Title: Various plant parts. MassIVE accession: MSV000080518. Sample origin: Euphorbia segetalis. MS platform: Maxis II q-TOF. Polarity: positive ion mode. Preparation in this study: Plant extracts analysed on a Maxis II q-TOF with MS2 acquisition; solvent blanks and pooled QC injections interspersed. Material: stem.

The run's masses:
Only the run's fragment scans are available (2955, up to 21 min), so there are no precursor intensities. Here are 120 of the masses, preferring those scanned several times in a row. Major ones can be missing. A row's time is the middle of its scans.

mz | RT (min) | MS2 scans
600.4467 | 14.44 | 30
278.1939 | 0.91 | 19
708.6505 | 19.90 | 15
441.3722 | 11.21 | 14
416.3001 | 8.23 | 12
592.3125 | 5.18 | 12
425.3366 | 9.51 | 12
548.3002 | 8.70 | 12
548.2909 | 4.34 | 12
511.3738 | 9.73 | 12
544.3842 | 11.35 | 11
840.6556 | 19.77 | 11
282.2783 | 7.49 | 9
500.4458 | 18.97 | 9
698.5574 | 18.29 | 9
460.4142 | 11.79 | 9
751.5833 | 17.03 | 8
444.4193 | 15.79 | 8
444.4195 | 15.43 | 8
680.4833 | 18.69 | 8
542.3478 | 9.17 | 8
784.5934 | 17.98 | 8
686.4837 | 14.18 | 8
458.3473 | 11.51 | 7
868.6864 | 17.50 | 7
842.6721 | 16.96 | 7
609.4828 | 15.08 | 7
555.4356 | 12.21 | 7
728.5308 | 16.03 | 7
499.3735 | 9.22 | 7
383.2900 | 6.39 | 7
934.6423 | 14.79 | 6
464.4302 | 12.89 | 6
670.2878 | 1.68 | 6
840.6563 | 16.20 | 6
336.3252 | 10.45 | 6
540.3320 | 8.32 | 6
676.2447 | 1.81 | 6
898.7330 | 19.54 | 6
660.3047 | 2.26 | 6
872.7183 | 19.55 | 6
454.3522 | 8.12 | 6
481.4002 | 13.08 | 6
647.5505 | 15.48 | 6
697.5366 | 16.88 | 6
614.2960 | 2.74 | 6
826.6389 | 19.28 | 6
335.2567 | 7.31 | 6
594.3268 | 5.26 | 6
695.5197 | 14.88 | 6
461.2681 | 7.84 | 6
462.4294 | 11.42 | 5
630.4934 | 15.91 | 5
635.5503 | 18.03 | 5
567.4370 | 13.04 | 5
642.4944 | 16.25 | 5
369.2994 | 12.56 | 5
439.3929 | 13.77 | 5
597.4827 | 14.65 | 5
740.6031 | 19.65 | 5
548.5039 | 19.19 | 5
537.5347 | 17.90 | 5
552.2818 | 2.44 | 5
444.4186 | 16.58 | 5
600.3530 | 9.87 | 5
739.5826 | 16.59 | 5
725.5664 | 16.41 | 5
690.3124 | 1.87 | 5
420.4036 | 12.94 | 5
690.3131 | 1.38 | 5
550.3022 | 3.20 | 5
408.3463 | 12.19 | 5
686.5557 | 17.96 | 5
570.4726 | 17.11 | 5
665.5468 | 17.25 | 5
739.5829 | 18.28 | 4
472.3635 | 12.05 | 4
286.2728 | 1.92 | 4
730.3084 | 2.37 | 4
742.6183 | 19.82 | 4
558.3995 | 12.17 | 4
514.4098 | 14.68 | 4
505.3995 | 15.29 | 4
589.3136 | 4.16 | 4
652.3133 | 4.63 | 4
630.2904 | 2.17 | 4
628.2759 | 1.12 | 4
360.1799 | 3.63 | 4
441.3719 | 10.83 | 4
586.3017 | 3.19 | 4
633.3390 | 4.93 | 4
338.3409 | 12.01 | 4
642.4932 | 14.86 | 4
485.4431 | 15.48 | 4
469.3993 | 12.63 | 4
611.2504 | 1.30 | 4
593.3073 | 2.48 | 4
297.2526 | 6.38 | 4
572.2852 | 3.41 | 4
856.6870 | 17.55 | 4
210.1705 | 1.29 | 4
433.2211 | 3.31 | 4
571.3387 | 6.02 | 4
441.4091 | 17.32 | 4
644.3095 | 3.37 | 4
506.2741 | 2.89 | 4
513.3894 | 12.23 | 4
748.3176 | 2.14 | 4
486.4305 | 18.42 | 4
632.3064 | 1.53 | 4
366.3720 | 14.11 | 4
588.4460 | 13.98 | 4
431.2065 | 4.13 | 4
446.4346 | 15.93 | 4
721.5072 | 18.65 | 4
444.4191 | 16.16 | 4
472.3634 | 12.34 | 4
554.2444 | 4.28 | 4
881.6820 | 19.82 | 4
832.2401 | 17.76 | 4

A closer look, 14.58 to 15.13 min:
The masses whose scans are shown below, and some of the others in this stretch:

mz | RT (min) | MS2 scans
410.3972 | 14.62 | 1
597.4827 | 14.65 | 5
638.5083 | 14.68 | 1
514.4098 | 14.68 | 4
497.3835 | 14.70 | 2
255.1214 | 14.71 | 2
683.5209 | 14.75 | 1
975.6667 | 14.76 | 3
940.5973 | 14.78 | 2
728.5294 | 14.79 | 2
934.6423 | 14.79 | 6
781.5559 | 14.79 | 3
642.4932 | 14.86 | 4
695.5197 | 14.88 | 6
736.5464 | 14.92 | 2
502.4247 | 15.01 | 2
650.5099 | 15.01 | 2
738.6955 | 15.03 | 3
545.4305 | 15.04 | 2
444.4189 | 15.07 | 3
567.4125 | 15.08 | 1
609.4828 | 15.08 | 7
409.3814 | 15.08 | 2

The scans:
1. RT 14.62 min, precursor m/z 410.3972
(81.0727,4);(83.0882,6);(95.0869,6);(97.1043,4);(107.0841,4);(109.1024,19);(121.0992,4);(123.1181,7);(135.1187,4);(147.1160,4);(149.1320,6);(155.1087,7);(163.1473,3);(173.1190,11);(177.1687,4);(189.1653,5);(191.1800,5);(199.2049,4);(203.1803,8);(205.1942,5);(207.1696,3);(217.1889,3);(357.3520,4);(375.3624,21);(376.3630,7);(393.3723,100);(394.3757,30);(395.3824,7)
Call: Ion C26H52NO2+; neutral C26H51NO2, RDBE 2; structure open.
Peak assignments: 95.0869 C7H11+ | 109.1024 C8H13+ | 121.0992 C9H13+ | 123.1181 C9H15+ | 147.1160 C11H15+ | 149.1320 C11H17+ | 189.1653 C14H21+ | 191.1800 C14H23+ | 203.1803 C15H23+ | 205.1942 C15H25+ | 375.3624 C26H47O+ | 393.3723 C26H49O2+

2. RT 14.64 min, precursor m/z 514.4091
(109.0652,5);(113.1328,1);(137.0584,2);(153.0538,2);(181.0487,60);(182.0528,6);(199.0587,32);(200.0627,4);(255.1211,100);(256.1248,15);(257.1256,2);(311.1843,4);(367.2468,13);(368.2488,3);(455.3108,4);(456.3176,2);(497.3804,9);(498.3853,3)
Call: C29H56NO6+; most likely C29H52O6 as [M+NH4]+. No structure assigned.
Peak assignments: 109.0652 C7H9O+ | 181.0487 C9H9O4+ | 199.0587 C9H11O5+ | 255.1211 C13H19O5+ | 497.3804 C29H53O6+

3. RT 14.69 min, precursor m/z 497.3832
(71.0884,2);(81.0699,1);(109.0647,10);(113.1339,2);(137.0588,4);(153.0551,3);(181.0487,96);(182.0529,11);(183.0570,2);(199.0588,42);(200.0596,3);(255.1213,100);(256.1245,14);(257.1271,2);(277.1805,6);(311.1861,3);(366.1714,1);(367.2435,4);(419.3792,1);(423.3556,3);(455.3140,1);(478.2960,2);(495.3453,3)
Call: Appears at about the same time as scan 2, and together they fit one molecule, C29H52O6, as [M+NH4]+ there and [M+H]+ here. The ion is then C29H53O6+.
Peak assignments: 109.0647 C7H9O+ | 137.0588 C8H9O2+ | 181.0487 C9H9O4+ | 199.0588 C9H11O5+ | 255.1213 C13H19O5+ | 367.2435 C21H35O5+

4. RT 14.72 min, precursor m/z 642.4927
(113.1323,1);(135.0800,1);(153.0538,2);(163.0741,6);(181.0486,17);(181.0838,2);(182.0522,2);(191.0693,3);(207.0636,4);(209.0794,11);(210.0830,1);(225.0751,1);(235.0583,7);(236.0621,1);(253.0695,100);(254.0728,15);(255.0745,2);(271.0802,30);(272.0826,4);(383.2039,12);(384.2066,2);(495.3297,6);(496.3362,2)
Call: C36H68NO8+; most likely C36H64O8 as [M+NH4]+. No structure assigned.
Peak assignments: 163.0741 C10H11O2+ | 181.0486 C9H9O4+ | 207.0636 C11H11O4+ | 209.0794 C11H13O4+ | 235.0583 C12H11O5+ | 253.0695 C12H13O6+ | 271.0802 C12H15O7+

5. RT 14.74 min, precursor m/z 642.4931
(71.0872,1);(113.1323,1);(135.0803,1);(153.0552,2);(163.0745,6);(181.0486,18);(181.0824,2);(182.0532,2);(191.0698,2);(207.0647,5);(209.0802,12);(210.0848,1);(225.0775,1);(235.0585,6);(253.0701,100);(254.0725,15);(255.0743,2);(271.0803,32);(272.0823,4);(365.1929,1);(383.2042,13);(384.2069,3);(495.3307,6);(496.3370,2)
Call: C36H68NO8+; most likely C36H64O8 as [M+NH4]+. No structure assigned.
Peak assignments: 163.0745 C10H11O2+ | 181.0486 C9H9O4+ | 207.0647 C11H11O4+ | 209.0802 C11H13O4+ | 235.0585 C12H11O5+ | 253.0701 C12H13O6+ | 271.0803 C12H15O7+

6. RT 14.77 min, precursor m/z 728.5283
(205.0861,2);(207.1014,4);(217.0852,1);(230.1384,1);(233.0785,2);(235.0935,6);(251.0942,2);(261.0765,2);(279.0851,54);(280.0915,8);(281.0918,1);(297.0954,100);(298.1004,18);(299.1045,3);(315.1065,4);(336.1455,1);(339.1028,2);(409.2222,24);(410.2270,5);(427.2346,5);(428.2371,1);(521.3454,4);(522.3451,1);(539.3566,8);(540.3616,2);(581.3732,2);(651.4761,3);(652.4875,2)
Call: Formula candidates: C40H75NO8P+, score 0.11. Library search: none.

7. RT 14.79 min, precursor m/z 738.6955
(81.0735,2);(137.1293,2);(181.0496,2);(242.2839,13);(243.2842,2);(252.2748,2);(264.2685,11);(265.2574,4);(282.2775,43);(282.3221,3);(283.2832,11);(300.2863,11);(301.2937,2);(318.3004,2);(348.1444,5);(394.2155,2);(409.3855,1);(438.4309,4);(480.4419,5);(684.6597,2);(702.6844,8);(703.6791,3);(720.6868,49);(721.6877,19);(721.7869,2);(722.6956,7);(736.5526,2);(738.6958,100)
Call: C46H92NO5+; most likely C46H91NO5 as [M+H]+. No structure assigned.
Peak assignments: 242.2839 C16H36N+ | 264.2685 C18H34N+ | 282.2775 C18H36NO+ | 300.2863 C18H38NO2+ | 318.3004 C18H40NO3+ | 438.4309 C28H56NO2+ | 480.4419 C30H58NO3+ | 684.6597 C46H86NO2+ | 720.6868 C46H90NO4+ | 738.6958 C46H92NO5+ precursor

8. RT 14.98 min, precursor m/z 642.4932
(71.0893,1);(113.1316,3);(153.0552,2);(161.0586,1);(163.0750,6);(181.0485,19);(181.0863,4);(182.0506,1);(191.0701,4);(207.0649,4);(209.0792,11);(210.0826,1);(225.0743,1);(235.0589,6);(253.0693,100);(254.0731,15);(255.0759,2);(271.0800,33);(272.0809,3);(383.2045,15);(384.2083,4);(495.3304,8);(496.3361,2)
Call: C36H68NO8+; most likely C36H64O8 as [M+NH4]+. No structure assigned.
Peak assignments: 163.0750 C10H11O2+ | 181.0485 C9H9O4+ | 207.0649 C11H11O4+ | 209.0792 C11H13O4+ | 235.0589 C12H11O5+ | 253.0693 C12H13O6+ | 271.0800 C12H15O7+

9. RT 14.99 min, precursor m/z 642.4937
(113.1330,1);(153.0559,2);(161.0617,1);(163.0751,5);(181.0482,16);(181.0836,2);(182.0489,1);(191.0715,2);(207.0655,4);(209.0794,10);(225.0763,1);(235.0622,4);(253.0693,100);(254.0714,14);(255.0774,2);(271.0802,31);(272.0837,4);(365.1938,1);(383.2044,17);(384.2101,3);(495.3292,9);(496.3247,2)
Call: C36H68NO8+; most likely C36H64O8 as [M+NH4]+. No structure assigned.
Peak assignments: 163.0751 C10H11O2+ | 181.0482 C9H9O4+ | 209.0794 C11H13O4+ | 253.0693 C12H13O6+ | 271.0802 C12H15O7+

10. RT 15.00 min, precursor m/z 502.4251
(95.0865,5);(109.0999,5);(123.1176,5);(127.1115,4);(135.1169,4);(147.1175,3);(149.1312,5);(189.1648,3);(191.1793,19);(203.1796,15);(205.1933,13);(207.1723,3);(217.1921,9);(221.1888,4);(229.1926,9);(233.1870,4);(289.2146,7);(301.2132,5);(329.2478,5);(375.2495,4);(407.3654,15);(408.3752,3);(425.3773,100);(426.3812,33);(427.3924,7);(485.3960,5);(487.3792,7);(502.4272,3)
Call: C32H56NO3+; most likely C32H52O3 as [M+NH4]+. No structure assigned.
Peak assignments: 95.0865 C7H11+ | 109.0999 C8H13+ | 123.1176 C9H15+ | 127.1115 C8H15O+ | 149.1312 C11H17+ | 191.1793 C14H23+ | 203.1796 C15H23+ | 205.1933 C15H25+ | 217.1921 C16H25+ | 221.1888 C15H25O+ | 229.1926 C17H25+ | 233.1870 C16H25O+ | 289.2146 C19H29O2+ | 301.2132 C20H29O2+ | 329.2478 C22H33O2+ | 407.3654 C30H47+ | 425.3773 C30H49O+ | 427.3924 C30H51O+ | 485.3960 C32H53O3+ | 502.4272 C32H56NO3+ precursor

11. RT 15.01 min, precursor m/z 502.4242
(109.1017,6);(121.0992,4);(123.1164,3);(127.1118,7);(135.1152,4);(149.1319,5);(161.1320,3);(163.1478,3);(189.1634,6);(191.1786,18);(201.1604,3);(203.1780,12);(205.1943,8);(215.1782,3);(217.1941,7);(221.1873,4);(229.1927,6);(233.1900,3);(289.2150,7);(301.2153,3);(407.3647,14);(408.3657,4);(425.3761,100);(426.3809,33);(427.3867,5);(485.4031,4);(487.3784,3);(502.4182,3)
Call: C32H56NO3+; most likely C32H52O3 as [M+NH4]+. No structure assigned. Class: Prenol lipids.
Peak assignments: 109.1017 C8H13+ | 127.1118 C8H15O+ | 149.1319 C11H17+ | 189.1634 C14H21+ | 191.1786 C14H23+ | 203.1780 C15H23+ | 205.1943 C15H25+ | 217.1941 C16H25+ | 229.1927 C17H25+ | 289.2150 C19H29O2+ | 407.3647 C30H47+ | 425.3761 C30H49O+ | 485.4031 C32H53O3+

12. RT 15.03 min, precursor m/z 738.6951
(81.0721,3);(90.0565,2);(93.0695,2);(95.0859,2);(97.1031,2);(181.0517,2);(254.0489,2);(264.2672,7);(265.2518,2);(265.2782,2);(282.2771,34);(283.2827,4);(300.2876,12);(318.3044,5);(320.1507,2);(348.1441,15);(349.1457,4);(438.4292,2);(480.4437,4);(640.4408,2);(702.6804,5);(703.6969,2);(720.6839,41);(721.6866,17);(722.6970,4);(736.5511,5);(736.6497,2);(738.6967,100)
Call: C46H92NO5+; most likely C46H91NO5 as [M+H]+. No structure assigned. Class: Sphingolipids.
Peak assignments: 90.0565 C3H8NO2+ | 93.0695 C7H9+ | 95.0859 C7H11+ | 264.2672 C18H34N+ | 265.2518 C18H33O+ | 282.2771 C18H36NO+ | 300.2876 C18H38NO2+ | 438.4292 C28H56NO2+ | 480.4437 C30H58NO3+ | 702.6804 C46H88NO3+ | 720.6839 C46H90NO4+ | 738.6967 C46H92NO5+ precursor

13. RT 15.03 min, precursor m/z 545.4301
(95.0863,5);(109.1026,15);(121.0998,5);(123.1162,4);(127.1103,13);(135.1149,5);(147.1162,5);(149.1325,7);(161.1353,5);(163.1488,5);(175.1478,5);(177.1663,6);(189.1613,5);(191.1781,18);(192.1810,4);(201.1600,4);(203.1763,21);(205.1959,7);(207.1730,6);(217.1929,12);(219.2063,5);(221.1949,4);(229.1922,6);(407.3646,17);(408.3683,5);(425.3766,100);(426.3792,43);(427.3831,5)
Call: By mass alone: 163.1488 C12H19+, 109.1026 C8H13+. Formula candidates: C33H57N2O4+, score 0.30. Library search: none.

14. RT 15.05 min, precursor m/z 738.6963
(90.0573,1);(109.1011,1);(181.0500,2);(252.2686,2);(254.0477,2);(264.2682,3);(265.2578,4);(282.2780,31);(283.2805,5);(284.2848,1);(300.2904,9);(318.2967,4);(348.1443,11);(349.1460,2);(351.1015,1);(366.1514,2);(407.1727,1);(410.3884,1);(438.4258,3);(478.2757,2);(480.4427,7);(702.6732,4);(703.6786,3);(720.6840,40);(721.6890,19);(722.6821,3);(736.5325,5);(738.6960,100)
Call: C46H92NO5+; most likely C46H91NO5 as [M+H]+. No structure assigned. Class: Sphingolipids.
Peak assignments: 252.2686 C17H34N+ | 264.2682 C18H34N+ | 282.2780 C18H36NO+ | 300.2904 C18H38NO2+ | 318.2967 C18H40NO3+ | 438.4258 C28H56NO2+ | 480.4427 C30H58NO3+ | 702.6732 C46H88NO3+ | 720.6840 C46H90NO4+ | 738.6960 C46H92NO5+ precursor

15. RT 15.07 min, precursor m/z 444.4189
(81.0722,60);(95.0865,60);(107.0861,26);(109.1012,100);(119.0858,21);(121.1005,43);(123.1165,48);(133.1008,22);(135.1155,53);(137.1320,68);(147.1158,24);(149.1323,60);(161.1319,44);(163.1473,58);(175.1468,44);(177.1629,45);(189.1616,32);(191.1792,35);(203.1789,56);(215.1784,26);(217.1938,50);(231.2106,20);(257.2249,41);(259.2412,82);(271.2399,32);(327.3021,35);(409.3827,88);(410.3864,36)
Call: C30H54NO+; most likely C30H50O as [M+NH4]+. No structure assigned.
Structure candidates, most likely first: 2,3-Oxidosqualene, CC(C)=CCCC(C)=CCCC(C)=CCCC=C(C)CCC=C(C)CCC1OC1(C)C as [M+NH4]+ (0.18) | C=CC(C)(O)CCC=C(C)CCC=C(C)CCC=C(C)CCC=C(C)CCC=C(C)C as [M+NH4]+ (0.04) | 12-hydroxysqualene, CC(C)=CCCC(C)=CCCC(C)=CCC(O)C=C(C)CCC=C(C)CCC=C(C)C as [M+NH4]+ (0.03) | CC(C)=CCCC(C)(O)C1CCC2(C)C1CCC1C3(C)CCC(N)C(C)(C)C3CCC12C as [M+H]+ (0.03) | other (0.72)
Peak assignments: 95.0865 C7H11+ | 107.0861 C8H11+ | 109.1012 C8H13+ | 119.0858 C9H11+ | 121.1005 C9H13+ | 123.1165 C9H15+ | 133.1008 C10H13+ | 135.1155 C10H15+ | 137.1320 C10H17+ | 147.1158 C11H15+ | 149.1323 C11H17+ | 161.1319 C12H17+ | 163.1473 C12H19+ | 175.1468 C13H19+ | 177.1629 C13H21+ | 189.1616 C14H21+ | 191.1792 C14H23+ | 203.1789 C15H23+ | 215.1784 C16H23+ | 217.1938 C16H25+ | 231.2106 C17H27+ | 257.2249 C19H29+ | 259.2412 C19H31+ | 271.2399 C20H31+ | 327.3021 C24H39+ | 409.3827 C30H49+

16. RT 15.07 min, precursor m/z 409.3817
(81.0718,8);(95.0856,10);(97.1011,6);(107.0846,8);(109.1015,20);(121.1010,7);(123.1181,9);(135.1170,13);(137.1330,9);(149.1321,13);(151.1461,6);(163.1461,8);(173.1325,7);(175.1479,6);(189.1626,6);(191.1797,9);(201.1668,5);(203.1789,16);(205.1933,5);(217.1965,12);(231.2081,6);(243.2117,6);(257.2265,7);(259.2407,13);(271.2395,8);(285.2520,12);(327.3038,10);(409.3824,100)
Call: Ion formula C30H49+; adduct and structure open.
Peak assignments: 95.0856 C7H11+ | 97.1011 C7H13+ | 107.0846 C8H11+ | 109.1015 C8H13+ | 121.1010 C9H13+ | 123.1181 C9H15+ | 135.1170 C10H15+ | 137.1330 C10H17+ | 149.1321 C11H17+ | 151.1461 C11H19+ | 163.1461 C12H19+ | 173.1325 C13H17+ | 175.1479 C13H19+ | 189.1626 C14H21+ | 191.1797 C14H23+ | 203.1789 C15H23+ | 205.1933 C15H25+ | 217.1965 C16H25+ | 231.2081 C17H27+ | 243.2117 C18H27+ | 257.2265 C19H29+ | 259.2407 C19H31+ | 271.2395 C20H31+ | 327.3038 C24H39+ | 409.3824 C30H49+ precursor

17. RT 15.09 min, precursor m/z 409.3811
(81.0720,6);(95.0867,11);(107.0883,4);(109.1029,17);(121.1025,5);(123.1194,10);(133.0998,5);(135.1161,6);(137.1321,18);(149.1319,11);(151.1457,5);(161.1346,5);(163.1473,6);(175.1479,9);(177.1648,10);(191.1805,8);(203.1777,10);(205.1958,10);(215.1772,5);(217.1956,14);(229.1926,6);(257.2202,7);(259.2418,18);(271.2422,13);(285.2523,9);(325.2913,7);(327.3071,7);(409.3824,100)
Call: Ion formula C30H49+; adduct and structure open.
Peak assignments: 95.0867 C7H11+ | 109.1029 C8H13+ | 121.1025 C9H13+ | 133.0998 C10H13+ | 135.1161 C10H15+ | 137.1321 C10H17+ | 149.1319 C11H17+ | 163.1473 C12H19+ | 175.1479 C13H19+ | 177.1648 C13H21+ | 191.1805 C14H23+ | 203.1777 C15H23+ | 205.1958 C15H25+ | 215.1772 C16H23+ | 217.1956 C16H25+ | 229.1926 C17H25+ | 259.2418 C19H31+ | 271.2422 C20H31+ | 325.2913 C24H37+ | 327.3071 C24H39+ | 409.3824 C30H49+ precursor

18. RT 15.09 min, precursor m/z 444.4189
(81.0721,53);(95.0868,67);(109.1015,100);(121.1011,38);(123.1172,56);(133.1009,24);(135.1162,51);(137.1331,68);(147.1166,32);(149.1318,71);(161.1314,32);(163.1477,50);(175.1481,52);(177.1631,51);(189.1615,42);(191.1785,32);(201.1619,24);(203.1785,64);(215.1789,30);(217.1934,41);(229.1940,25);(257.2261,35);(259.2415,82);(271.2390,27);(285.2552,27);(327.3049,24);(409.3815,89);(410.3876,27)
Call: C30H54NO+; most likely C30H50O as [M+NH4]+. No structure assigned.
Structure candidates, most likely first: 2,3-Oxidosqualene, CC(C)=CCCC(C)=CCCC(C)=CCCC=C(C)CCC=C(C)CCC1OC1(C)C as [M+NH4]+ (0.18) | C=CC(C)(O)CCC=C(C)CCC=C(C)CCC=C(C)CCC=C(C)CCC=C(C)C as [M+NH4]+ (0.04) | 12-hydroxysqualene, CC(C)=CCCC(C)=CCCC(C)=CCC(O)C=C(C)CCC=C(C)CCC=C(C)C as [M+NH4]+ (0.03) | CC(C)=CCCC(C)(O)C1CCC2(C)C1CCC1C3(C)CCC(N)C(C)(C)C3CCC12C as [M+H]+ (0.03) | other (0.72)
Peak assignments: 95.0868 C7H11+ | 109.1015 C8H13+ | 121.1011 C9H13+ | 123.1172 C9H15+ | 133.1009 C10H13+ | 135.1162 C10H15+ | 137.1331 C10H17+ | 147.1166 C11H15+ | 149.1318 C11H17+ | 161.1314 C12H17+ | 163.1477 C12H19+ | 175.1481 C13H19+ | 177.1631 C13H21+ | 189.1615 C14H21+ | 191.1785 C14H23+ | 201.1619 C15H21+ | 203.1785 C15H23+ | 215.1789 C16H23+ | 217.1934 C16H25+ | 229.1940 C17H25+ | 257.2261 C19H29+ | 259.2415 C19H31+ | 271.2390 C20H31+ | 285.2552 C21H33+ | 327.3049 C24H39+ | 409.3815 C30H49+

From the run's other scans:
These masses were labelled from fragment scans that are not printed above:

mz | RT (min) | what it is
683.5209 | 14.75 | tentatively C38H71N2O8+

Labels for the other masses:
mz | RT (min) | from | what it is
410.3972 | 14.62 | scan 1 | C26H52NO2+
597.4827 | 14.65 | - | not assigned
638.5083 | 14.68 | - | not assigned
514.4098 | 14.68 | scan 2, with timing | probably [M+NH4]+ of the molecule that gives 497.3835 (C29H52O6)
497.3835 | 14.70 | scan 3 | probably C29H52O6 [M+H]+
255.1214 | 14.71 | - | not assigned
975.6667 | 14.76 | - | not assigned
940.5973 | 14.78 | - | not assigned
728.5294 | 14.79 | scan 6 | not assigned
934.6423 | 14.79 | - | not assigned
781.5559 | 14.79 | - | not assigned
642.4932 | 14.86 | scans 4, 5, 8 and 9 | probably C36H64O8 [M+NH4]+
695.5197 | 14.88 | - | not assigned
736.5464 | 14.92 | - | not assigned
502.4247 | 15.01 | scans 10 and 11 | probably C32H52O3 [M+NH4]+
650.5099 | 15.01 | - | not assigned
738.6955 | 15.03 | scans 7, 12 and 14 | probably C46H91NO5 [M+H]+
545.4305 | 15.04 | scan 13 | not assigned
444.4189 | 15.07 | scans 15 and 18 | probably C30H50O [M+NH4]+
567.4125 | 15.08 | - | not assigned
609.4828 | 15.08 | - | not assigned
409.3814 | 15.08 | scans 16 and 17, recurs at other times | C30H49+ (perhaps background, or a peak's tail)

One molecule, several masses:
- At 14.70 min, 2 masses probably come from one molecule, C29H52O6: 497.3835 [M+H]+ and 514.4098 [M+NH4]+.